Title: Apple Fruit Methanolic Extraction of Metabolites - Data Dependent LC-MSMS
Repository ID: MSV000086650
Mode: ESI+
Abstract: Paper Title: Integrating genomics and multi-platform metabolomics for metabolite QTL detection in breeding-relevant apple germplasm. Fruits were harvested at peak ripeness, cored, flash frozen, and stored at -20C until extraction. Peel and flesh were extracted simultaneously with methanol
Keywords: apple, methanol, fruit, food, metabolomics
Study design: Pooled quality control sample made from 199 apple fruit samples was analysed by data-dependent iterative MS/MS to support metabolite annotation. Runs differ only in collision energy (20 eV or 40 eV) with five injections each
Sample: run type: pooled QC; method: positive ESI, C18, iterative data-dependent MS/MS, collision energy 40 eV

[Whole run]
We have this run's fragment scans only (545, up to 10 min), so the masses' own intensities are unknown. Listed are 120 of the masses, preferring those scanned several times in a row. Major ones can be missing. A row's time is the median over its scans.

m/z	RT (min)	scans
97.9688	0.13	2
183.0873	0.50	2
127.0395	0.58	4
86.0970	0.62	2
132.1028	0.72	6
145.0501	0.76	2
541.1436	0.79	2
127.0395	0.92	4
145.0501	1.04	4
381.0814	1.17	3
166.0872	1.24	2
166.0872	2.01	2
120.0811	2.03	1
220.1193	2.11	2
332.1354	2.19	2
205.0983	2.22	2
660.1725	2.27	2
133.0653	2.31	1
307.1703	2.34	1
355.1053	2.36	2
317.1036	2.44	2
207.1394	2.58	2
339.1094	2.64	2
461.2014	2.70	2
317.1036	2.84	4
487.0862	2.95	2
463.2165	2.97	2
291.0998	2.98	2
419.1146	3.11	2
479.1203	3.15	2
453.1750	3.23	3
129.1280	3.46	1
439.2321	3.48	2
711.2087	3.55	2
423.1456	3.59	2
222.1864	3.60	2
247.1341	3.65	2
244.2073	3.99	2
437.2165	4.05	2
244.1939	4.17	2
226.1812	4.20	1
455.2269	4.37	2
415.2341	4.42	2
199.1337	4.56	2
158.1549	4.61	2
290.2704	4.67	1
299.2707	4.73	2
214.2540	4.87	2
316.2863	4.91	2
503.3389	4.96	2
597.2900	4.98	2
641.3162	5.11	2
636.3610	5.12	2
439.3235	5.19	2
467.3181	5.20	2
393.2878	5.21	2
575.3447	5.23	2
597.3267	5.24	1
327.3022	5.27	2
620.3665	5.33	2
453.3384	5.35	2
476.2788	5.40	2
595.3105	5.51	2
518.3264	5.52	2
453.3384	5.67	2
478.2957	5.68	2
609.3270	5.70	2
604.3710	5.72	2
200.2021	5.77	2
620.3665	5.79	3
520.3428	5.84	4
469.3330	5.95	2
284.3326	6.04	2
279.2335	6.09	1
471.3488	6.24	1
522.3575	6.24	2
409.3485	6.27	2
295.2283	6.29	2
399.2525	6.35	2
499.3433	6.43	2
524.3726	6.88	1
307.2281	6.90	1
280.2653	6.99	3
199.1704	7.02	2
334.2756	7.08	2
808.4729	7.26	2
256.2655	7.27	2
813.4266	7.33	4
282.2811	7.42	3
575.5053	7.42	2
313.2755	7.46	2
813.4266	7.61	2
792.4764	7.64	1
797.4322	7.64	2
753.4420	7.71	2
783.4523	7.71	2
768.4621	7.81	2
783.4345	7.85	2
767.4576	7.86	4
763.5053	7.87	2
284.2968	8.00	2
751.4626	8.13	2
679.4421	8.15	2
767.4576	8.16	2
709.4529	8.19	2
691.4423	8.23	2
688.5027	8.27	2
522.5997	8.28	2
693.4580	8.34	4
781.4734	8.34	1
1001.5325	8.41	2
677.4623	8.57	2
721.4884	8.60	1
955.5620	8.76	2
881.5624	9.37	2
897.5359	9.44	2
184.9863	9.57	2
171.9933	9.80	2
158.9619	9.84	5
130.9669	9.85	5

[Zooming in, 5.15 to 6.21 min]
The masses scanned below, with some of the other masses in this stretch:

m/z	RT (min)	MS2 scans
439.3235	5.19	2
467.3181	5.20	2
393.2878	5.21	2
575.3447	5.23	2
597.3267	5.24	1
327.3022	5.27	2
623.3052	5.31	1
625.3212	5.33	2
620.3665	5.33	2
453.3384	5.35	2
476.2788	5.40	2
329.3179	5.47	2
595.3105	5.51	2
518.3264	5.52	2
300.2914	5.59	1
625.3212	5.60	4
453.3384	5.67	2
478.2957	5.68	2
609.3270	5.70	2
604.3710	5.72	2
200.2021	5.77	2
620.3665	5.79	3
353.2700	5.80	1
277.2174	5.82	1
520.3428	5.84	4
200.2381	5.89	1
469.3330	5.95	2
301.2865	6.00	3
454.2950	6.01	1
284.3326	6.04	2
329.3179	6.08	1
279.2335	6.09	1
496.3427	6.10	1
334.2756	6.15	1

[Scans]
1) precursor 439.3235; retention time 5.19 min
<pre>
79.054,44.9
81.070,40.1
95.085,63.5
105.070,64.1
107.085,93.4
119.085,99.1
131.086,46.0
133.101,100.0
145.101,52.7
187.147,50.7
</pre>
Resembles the [M+H]+ spectrum of Dehydroeburicoic acid (C=C(CCC(C(=O)O)C1CCC2(C)C3=CCC4C(C)(CCC(O)C4(C)C)C3=CCC12C)C(C)C, m/z 469.3676); the precursor differs by -C2H6. So [M+H]+ of C29H42O3. The formula is firmer than the structure.
Assigned peaks: 79.054: C6H7+; 81.070: C6H9+; 95.085: C7H11+; 105.070: C8H9+; 107.085: C8H11+; 119.085: C9H11+; 131.086: C10H11+; 133.101: C10H13+; 145.101: C11H13+; 187.147: C14H19+

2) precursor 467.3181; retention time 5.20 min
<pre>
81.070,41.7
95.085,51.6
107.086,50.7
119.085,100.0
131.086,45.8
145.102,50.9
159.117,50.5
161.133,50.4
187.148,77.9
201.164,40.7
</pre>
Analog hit: Asiatic Acid | CC1CCC2(C(=O)O)CCC3(C)C(=CCC4C5(C)CC(O)C(O)C(C)(CO)C5CCC43C)C2C1C | [M+H-H2O]+ | delta -4.0313 | -H4. Ion formula C30H43O4+. Treat the relationship as a lead only.
Assigned peaks: 81.070: C6H9+; 95.085: C7H11+; 107.086: C8H11+; 119.085: C9H11+; 131.086: C10H11+; 145.102: C11H13+; 159.117: C12H15+; 161.133: C12H17+; 187.148: C14H19+; 201.164: C15H21+

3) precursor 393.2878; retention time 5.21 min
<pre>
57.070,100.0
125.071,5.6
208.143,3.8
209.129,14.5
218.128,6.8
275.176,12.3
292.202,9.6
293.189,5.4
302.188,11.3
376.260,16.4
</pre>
[M+NH4]+ of C21H33N3O3, probably CC(C)(C)C(=O)Nc1cc(NC(=O)C(C)(C)C)cc(NC(=O)C(C)(C)C)c1. (p = 0.71).
Chance of each structure for C21H33N3O3 [M+NH4]+: CC(C)(C)C(=O)Nc1cc(NC(=O)C(C)(C)C)cc(NC(=O)C(C)(C)C)c1 71%; CC(C)(C)C(=O)Nc1cccc(NC(=O)C(C)(C)C)c1NC(=O)C(C)(C)C 4%; other 25%
Assigned peaks: 57.070: C4H9+ from *C(C)(C)C; 125.071: C6H9N2O+; 209.129: C11H17N2O2+; 218.128: C12H16N3O+; 275.176: C16H23N2O2+ from *c1cc(NC(=O)C(C)(C)C)cc(NC(=O)C(C)(C)C)c1; 292.202: C16H26N3O2+ from *Nc1cc(NC(=O)C(C)(C)C)cc(NC(=O)C(C)(C)C)c1; 302.188: C19H26O3+•; 376.260: C21H34N3O3+

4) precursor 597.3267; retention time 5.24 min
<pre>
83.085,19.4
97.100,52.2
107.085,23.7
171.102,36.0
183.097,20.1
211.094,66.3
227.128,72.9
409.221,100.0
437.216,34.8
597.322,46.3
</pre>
Ion formula probably C29H50NaO11+.
Assigned peaks: 83.085: C6H11+; 97.100: C7H13+; 107.085: C8H11+; 171.102: C9H15O3+; 211.094: C9H16NaO4+; 227.128: C12H19O4+; 437.216: C21H34NaO8+; 597.322: C29H50NaO11+ precursor

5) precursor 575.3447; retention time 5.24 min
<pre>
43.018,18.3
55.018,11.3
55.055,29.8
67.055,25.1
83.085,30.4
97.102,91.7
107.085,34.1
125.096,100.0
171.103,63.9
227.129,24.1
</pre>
Ion formula probably C29H51O11+.
Assigned peaks: 43.018: C2H3O+; 55.018: C3H3O+; 55.055: C4H7+; 67.055: C5H7+; 83.085: C6H11+; 97.102: C7H13+; 107.085: C8H11+; 125.096: C8H13O+; 171.103: C9H15O3+; 227.129: C12H19O4+

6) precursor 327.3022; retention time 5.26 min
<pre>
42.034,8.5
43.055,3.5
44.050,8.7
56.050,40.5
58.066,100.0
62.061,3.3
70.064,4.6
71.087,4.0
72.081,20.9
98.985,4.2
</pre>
Composition C19H39N2O2+; not identified further. (p = 0.95).
Assigned peaks: 42.034: C2H4N+; 44.050: C2H6N+; 56.050: C3H6N+; 58.066: C3H8N+; 70.064: C4H8N+; 72.081: C4H10N+

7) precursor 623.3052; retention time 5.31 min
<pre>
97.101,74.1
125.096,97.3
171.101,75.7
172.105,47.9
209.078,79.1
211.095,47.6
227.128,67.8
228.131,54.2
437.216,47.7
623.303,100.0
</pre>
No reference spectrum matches. No formula scored well. Small ions: 125.096 C8H13O+, 97.101 C7H13+.

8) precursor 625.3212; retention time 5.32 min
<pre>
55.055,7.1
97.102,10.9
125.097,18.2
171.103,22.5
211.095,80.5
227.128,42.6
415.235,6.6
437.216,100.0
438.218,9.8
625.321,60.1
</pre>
Ion formula probably C30H50NaO12+.
Assigned peaks: 55.055: C4H7+; 97.102: C7H13+; 125.097: C8H13O+; 171.103: C9H15O3+; 211.095: C9H16NaO4+; 227.128: C12H19O4+; 415.235: C21H35O8+; 625.321: C30H50NaO12+ precursor

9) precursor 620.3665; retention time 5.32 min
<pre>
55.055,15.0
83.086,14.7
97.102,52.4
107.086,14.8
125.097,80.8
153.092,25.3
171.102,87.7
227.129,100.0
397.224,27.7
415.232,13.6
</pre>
Ion formula probably C30H54NO12+.
Assigned peaks: 55.055: C4H7+; 83.086: C6H11+; 97.102: C7H13+; 107.086: C8H11+; 125.097: C8H13O+; 153.092: C9H13O2+; 171.102: C9H15O3+; 227.129: C12H19O4+; 397.224: C21H33O7+; 415.232: C21H35O8+

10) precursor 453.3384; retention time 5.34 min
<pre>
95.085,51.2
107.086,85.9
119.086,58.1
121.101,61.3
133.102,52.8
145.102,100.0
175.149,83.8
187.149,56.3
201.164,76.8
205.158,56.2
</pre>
Composition C30H45O3+; not identified further. (p = 1.00).
Assigned peaks: 95.085: C7H11+; 107.086: C8H11+; 119.086: C9H11+; 121.101: C9H13+; 133.102: C10H13+; 145.102: C11H13+; 175.149: C13H19+; 187.149: C14H19+; 201.164: C15H21+; 205.158: C14H21O+

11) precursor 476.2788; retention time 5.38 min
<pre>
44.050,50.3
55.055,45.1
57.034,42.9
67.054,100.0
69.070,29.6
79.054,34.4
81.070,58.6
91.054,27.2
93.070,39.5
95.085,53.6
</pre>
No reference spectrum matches. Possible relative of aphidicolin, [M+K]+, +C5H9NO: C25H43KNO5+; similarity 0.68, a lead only. Formula candidates: C23H43NO7P+ 0.35; C25H38N3O6+ 0.12. Small ions: 95.085 C7H11+, 93.070 C7H9+, 91.054 C7H7+, 81.070 C6H9+, 79.054 C6H7+, 69.070 C5H9+, 67.054 C5H7+, 57.034 C3H5O+, 55.055 C4H7+, 44.050 C2H6N+. Possible markers: 91.054 (benzyl or tropylium).

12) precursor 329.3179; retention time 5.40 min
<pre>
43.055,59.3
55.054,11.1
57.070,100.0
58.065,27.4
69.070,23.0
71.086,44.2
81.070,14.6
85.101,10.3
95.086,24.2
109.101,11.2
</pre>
Likely formula C19H40N2O2 ([M+H]+, ion C19H41N2O2+). (p = 0.78). Class: Fatty Acyls.
Assigned peaks: 43.055: C3H7+; 55.054: C4H7+; 57.070: C4H9+; 58.065: C3H8N+; 69.070: C5H9+; 71.086: C5H11+; 81.070: C6H9+; 85.101: C6H13+; 95.086: C7H11+; 109.101: C8H13+

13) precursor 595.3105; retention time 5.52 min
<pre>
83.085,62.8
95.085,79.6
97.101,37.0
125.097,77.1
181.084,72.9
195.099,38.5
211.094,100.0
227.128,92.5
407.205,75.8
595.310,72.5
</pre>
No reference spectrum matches. No formula scored well. Small ions: 97.101 C7H13+, 95.085 C7H11+, 83.085 C6H11+.

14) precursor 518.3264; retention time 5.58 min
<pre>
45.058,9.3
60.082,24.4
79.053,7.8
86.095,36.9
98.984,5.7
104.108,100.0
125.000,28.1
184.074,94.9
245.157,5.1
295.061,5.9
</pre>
Lipid: LPC 18:3 (C26H48NO7P, [M+H]+). The chain is known only by its carbons and double bonds.
Assigned peaks: 79.053: C6H7+; 98.984: H4O4P+; 104.108: C5H14NO+; 125.000: C2H6O4P+; 184.074: C5H15NO4P+

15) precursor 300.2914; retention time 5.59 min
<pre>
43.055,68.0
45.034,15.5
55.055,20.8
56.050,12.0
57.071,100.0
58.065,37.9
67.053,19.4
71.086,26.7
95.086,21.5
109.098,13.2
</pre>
Likely formula C18H37NO2 ([M+H]+, ion C18H38NO2+). (p = 0.85).
Assigned peaks: 43.055: C3H7+; 45.034: C2H5O+; 55.055: C4H7+; 56.050: C3H6N+; 57.071: C4H9+; 58.065: C3H8N+; 67.053: C5H7+; 71.086: C5H11+; 95.086: C7H11+

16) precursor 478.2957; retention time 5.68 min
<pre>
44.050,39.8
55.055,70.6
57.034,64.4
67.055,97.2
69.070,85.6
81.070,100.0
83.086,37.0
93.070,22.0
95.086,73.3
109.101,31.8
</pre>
Likely formula C23H44NO7P ([M+H]+, ion C23H45NO7P+). (p = 0.89).
Assigned peaks: 44.050: C2H6N+; 55.055: C4H7+; 57.034: C3H5O+; 67.055: C5H7+; 69.070: C5H9+; 81.070: C6H9+; 83.086: C6H11+; 93.070: C7H9+; 95.086: C7H11+; 109.101: C8H13+

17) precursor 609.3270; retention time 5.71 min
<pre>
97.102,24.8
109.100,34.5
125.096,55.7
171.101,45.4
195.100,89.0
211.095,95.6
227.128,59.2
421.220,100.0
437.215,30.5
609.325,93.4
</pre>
Ion formula probably C30H50NaO11+.
Assigned peaks: 97.102: C7H13+; 109.100: C8H13+; 125.096: C8H13O+; 171.101: C9H15O3+; 195.100: C9H16NaO3+; 211.095: C9H16NaO4+; 227.128: C12H19O4+; 609.325: C30H50NaO11+ precursor

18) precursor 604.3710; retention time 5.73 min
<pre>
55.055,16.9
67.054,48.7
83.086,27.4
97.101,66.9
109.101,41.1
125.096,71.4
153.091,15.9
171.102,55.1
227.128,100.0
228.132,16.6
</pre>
Ion formula probably C30H54NO11+.
Assigned peaks: 55.055: C4H7+; 67.054: C5H7+; 83.086: C6H11+; 97.101: C7H13+; 109.101: C8H13+; 125.096: C8H13O+; 153.091: C9H13O2+; 171.102: C9H15O3+; 227.128: C12H19O4+

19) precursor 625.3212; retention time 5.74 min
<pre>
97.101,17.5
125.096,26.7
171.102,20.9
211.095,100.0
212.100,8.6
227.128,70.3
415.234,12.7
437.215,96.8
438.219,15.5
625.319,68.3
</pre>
Ion formula probably C30H50NaO12+.
Assigned peaks: 97.101: C7H13+; 125.096: C8H13O+; 171.102: C9H15O3+; 211.095: C9H16NaO4+; 227.128: C12H19O4+; 415.234: C21H35O8+; 437.215: C21H34NaO8+; 625.319: C30H50NaO12+ precursor

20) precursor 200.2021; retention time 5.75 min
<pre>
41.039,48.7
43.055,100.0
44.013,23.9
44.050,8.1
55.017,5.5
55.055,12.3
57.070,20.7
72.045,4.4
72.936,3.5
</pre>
Likely formula C12H25NO ([M+H]+, ion C12H26NO+). (p = 0.96).
Chance of each structure for C12H25NO [M+H]+: Dodecanamide, CCCCCCCCCCCC(N)=O 10%; other 90%
Assigned peaks: 41.039: C3H5+; 43.055: C3H7+; 44.013: CH2NO+; 44.050: C2H6N+; 55.017: C3H3O+; 55.055: C4H7+; 57.070: C4H9+; 72.045: C3H6NO+

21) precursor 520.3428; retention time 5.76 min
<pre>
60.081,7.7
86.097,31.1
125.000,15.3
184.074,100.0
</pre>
Lipid: LPC 18:2 (C26H50NO7P, [M+H]+).
Assigned peaks: 60.081: C3H10N+; 86.097: C5H12N+; 125.000: C2H6O4P+; 184.074: C5H15NO4P+

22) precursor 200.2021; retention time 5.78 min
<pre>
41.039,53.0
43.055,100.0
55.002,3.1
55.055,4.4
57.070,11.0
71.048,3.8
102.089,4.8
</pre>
Composition C12H26NO+; not identified further. (p = 0.99).
Assigned peaks: 41.039: C3H5+; 43.055: C3H7+; 55.055: C4H7+; 57.070: C4H9+

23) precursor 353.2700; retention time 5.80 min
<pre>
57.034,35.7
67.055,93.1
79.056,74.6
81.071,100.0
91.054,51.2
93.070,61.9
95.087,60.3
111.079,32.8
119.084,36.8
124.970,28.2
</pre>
Composition C21H37O4+; not identified further. A better scan would help confirm this.

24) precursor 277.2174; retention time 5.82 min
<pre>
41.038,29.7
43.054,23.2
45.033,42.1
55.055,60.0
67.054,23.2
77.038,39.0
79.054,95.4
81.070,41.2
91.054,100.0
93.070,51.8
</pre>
Composition C18H29O2+; not identified further. (p = 1.00).
Assigned peaks: 41.038: C3H5+; 43.054: C3H7+; 45.033: C2H5O+; 55.055: C4H7+; 67.054: C5H7+; 77.038: C6H5+; 79.054: C6H7+; 81.070: C6H9+; 91.054: C7H7+; 93.070: C7H9+

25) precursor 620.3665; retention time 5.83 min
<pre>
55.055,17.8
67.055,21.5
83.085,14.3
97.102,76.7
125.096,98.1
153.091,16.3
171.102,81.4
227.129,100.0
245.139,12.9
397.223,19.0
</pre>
Ion formula probably C30H54NO12+.
Assigned peaks: 55.055: C4H7+; 67.055: C5H7+; 83.085: C6H11+; 97.102: C7H13+; 125.096: C8H13O+; 153.091: C9H13O2+; 171.102: C9H15O3+; 227.129: C12H19O4+; 245.139: C12H21O5+; 397.223: C21H33O7+

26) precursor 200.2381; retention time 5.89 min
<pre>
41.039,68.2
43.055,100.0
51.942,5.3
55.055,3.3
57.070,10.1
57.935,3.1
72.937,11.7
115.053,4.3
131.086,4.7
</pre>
Composition C13H30N+; not identified further. (p = 1.00). Class: Organonitrogen compounds.
Assigned peaks: 41.039: C3H5+; 43.055: C3H7+; 57.070: C4H9+

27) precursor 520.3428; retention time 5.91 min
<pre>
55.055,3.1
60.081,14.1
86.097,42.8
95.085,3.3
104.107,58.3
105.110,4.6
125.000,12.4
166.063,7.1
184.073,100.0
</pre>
lysophosphatidylcholine; LPC 18:2; C26H50NO7P; [M+H]+.
Assigned peaks: 60.081: C3H10N+; 86.097: C5H12N+; 104.107: C5H14NO+; 125.000: C2H6O4P+; 166.063: C5H13NO3P+; 184.073: C5H15NO4P+

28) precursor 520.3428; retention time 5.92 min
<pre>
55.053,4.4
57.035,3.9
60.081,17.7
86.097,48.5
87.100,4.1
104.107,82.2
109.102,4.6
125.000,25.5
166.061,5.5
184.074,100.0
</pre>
lysophosphatidylcholine; LPC 18:2; C26H50NO7P; [M+H]+. The chain is known only by its carbons and double bonds.
Assigned peaks: 60.081: C3H10N+; 86.097: C5H12N+; 104.107: C5H14NO+; 109.102: C8H13+; 125.000: C2H6O4P+; 184.074: C5H15NO4P+

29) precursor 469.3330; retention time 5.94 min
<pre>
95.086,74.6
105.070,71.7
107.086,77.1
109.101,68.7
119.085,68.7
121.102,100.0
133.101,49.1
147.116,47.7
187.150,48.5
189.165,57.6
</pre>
Composition C30H45O4+; not identified further. (p = 1.00).
Assigned peaks: 95.086: C7H11+; 105.070: C8H9+; 107.086: C8H11+; 109.101: C8H13+; 119.085: C9H11+; 121.102: C9H13+; 133.101: C10H13+

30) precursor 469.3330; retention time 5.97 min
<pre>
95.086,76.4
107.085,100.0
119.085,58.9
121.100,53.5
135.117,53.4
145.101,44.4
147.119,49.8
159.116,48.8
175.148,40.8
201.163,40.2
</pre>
Composition C30H45O4+; not identified further. (p = 1.00). Class: Prenol lipids.
Assigned peaks: 95.086: C7H11+; 107.085: C8H11+; 119.085: C9H11+; 135.117: C10H15+; 145.101: C11H13+; 175.148: C13H19+; 201.163: C15H21+

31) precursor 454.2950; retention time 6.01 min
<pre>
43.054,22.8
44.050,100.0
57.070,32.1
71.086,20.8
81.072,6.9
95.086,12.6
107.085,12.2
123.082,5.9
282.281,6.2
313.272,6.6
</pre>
Tentatively the lipid LPE 16:0 (C21H44NO7P, [M+H]+). (p = 0.59).
Assigned peaks: 43.054: C3H7+; 44.050: C2H6N+; 57.070: C4H9+; 71.086: C5H11+; 95.086: C7H11+; 282.281: C18H36NO+

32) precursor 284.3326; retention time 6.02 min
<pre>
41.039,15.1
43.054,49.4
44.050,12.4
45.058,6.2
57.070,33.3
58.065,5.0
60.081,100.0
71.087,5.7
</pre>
[M]+ of C19H42N; a weak lead is cetrimonium, CCCCCCCCCCCCCCCC[N+](C)(C)C or something close to it. (p = 0.59).
Assigned peaks: 41.039: C3H5+; 43.054: C3H7+; 44.050: C2H6N+; 57.070: C4H9+; 58.065: C3H8N+; 60.081: C3H10N+

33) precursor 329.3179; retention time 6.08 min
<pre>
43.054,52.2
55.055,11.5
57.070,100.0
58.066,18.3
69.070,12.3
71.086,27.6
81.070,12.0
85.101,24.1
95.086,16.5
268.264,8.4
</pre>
Likely formula C19H40N2O2 ([M+H]+, ion C19H41N2O2+). (p = 0.78). Class: Fatty Acyls.
Assigned peaks: 43.054: C3H7+; 55.055: C4H7+; 57.070: C4H9+; 58.066: C3H8N+; 69.070: C5H9+; 71.086: C5H11+; 81.070: C6H9+; 85.101: C6H13+; 95.086: C7H11+; 268.264: C17H34NO+

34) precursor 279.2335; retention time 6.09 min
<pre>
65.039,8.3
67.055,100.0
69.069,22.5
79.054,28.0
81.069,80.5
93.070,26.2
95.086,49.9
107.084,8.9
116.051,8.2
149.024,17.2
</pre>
Likely formula C18H30O2 ([M+H]+, ion C18H31O2+). (p = 0.73). Class: Fatty Acyls.
Assigned peaks: 65.039: C5H5+; 67.055: C5H7+; 69.069: C5H9+; 79.054: C6H7+; 81.069: C6H9+; 93.070: C7H9+; 95.086: C7H11+

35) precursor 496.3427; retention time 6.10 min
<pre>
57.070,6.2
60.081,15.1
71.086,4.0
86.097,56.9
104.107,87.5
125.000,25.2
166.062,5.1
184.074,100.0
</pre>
[M+H]+ of LPC 16:0, C24H50NO7P (rule-based lipid annotation).
Assigned peaks: 57.070: C4H9+; 60.081: C3H10N+; 86.097: C5H12N+; 104.107: C5H14NO+; 125.000: C2H6O4P+; 166.062: C5H13NO3P+; 184.074: C5H15NO4P+

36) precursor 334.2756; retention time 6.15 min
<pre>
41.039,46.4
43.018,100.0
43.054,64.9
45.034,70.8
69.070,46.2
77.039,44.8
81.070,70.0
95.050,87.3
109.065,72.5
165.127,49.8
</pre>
Composition C21H36NO2+; not identified further. (p = 1.00).
Chance of each structure for C21H32O2 [M+NH4]+: pregnenolone, CC(=O)C1CCC2C3CC=C4CC(O)CCC4(C)C3CCC12C 19%; Hexahydrocannabinol, CCCCCc1cc(O)c2c(c1)OC(C)(C)C1CCC(C)CC21 5%; cannbigerol, CCCCCc1cc(O)c(CC=C(C)CCC=C(C)C)c(O)c1 4%; other 72%
Assigned peaks: 41.039: C3H5+; 43.018: C2H3O+; 43.054: C3H7+; 45.034: C2H5O+; 69.070: C5H9+; 77.039: C6H5+; 81.070: C6H9+; 95.050: C6H7O+; 109.065: C7H9O+; 165.127: C11H17O+

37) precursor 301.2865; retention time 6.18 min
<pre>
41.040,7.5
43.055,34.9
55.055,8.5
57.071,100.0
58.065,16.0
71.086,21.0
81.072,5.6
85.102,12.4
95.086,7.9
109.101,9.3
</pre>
[M+H]+ of C17H36N2O2; a weak lead is lauramidopropyl dimethylamine oxide, CCCCCCCCCCCC(=O)NCCC[N+](C)(C)[O-] or something close to it. (p = 0.51).
Chance of each structure for C17H36N2O2 [M+H]+: lauramidopropyl dimethylamine oxide, CCCCCCCCCCCC(=O)NCCC[N+](C)(C)[O-] 39%; 1-(dodecanoylamino)-N,N-dimethylpropan-1-amine oxide, CCCCCCCCCCCC(=O)NC(CC)[N+](C)(C)[O-] 6%; other 55%
Assigned peaks: 43.055: C3H7+; 55.055: C4H7+; 57.071: C4H9+; 58.065: C3H8N+; 71.086: C5H11+; 85.102: C6H13+; 95.086: C7H11+; 109.101: C8H13+

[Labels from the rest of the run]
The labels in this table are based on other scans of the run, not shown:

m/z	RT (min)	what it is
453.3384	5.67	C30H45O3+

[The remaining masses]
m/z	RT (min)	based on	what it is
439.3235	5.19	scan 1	probably C29H42O3 [M+H]+
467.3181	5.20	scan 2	C30H43O4+
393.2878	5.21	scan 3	likely CC(C)(C)C(=O)Nc1cc(NC(=O)C(C)(C)C)cc(NC(=O)C(C)(C)C)c1, C21H33N3O3 [M+NH4]+, usually a lab contaminant
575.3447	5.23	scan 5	tentatively C29H51O11+
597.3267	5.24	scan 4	tentatively C29H50NaO11+
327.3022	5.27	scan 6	C19H39N2O2+
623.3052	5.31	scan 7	unassigned
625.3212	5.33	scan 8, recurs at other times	tentatively C30H50NaO12+ (perhaps background, or a peak's tail)
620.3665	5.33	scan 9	tentatively C30H54NO12+
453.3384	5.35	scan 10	C30H45O3+
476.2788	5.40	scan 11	unassigned
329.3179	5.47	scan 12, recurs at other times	probably C19H40N2O2 [M+H]+ (perhaps background, or a peak's tail)
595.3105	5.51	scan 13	unassigned
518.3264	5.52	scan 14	LPC 18:3, C26H48NO7P [M+H]+
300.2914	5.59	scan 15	probably C18H37NO2 [M+H]+
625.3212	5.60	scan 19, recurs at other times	tentatively C30H50NaO12+ (perhaps background, or a peak's tail)
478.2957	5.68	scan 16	probably C23H44NO7P [M+H]+
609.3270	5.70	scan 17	tentatively C30H50NaO11+
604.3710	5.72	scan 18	tentatively C30H54NO11+
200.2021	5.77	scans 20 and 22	probably C12H25NO [M+H]+
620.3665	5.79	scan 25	tentatively C30H54NO12+
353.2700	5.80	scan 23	probably C21H37O4+
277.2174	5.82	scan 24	C18H29O2+
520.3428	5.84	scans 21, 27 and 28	LPC 18:2, C26H50NO7P [M+H]+
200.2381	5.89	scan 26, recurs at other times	C13H30N+ (perhaps background, or a peak's tail)
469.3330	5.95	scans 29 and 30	C30H45O4+
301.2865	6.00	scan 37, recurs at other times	tentatively lauramidopropyl dimethylamine oxide or an isomer, C17H36N2O2 [M+H]+, usually a lab contaminant (perhaps background, or a peak's tail)
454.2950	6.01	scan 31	tentatively LPE 16:0, C21H44NO7P [M+H]+
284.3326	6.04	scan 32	tentatively cetrimonium or an isomer, C19H42N [M]+, usually a lab contaminant
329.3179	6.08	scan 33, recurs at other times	probably C19H40N2O2 [M+H]+ (perhaps background, or a peak's tail)
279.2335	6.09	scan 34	probably C18H30O2 [M+H]+
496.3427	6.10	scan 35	LPC 16:0, C24H50NO7P [M+H]+
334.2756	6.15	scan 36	C21H36NO2+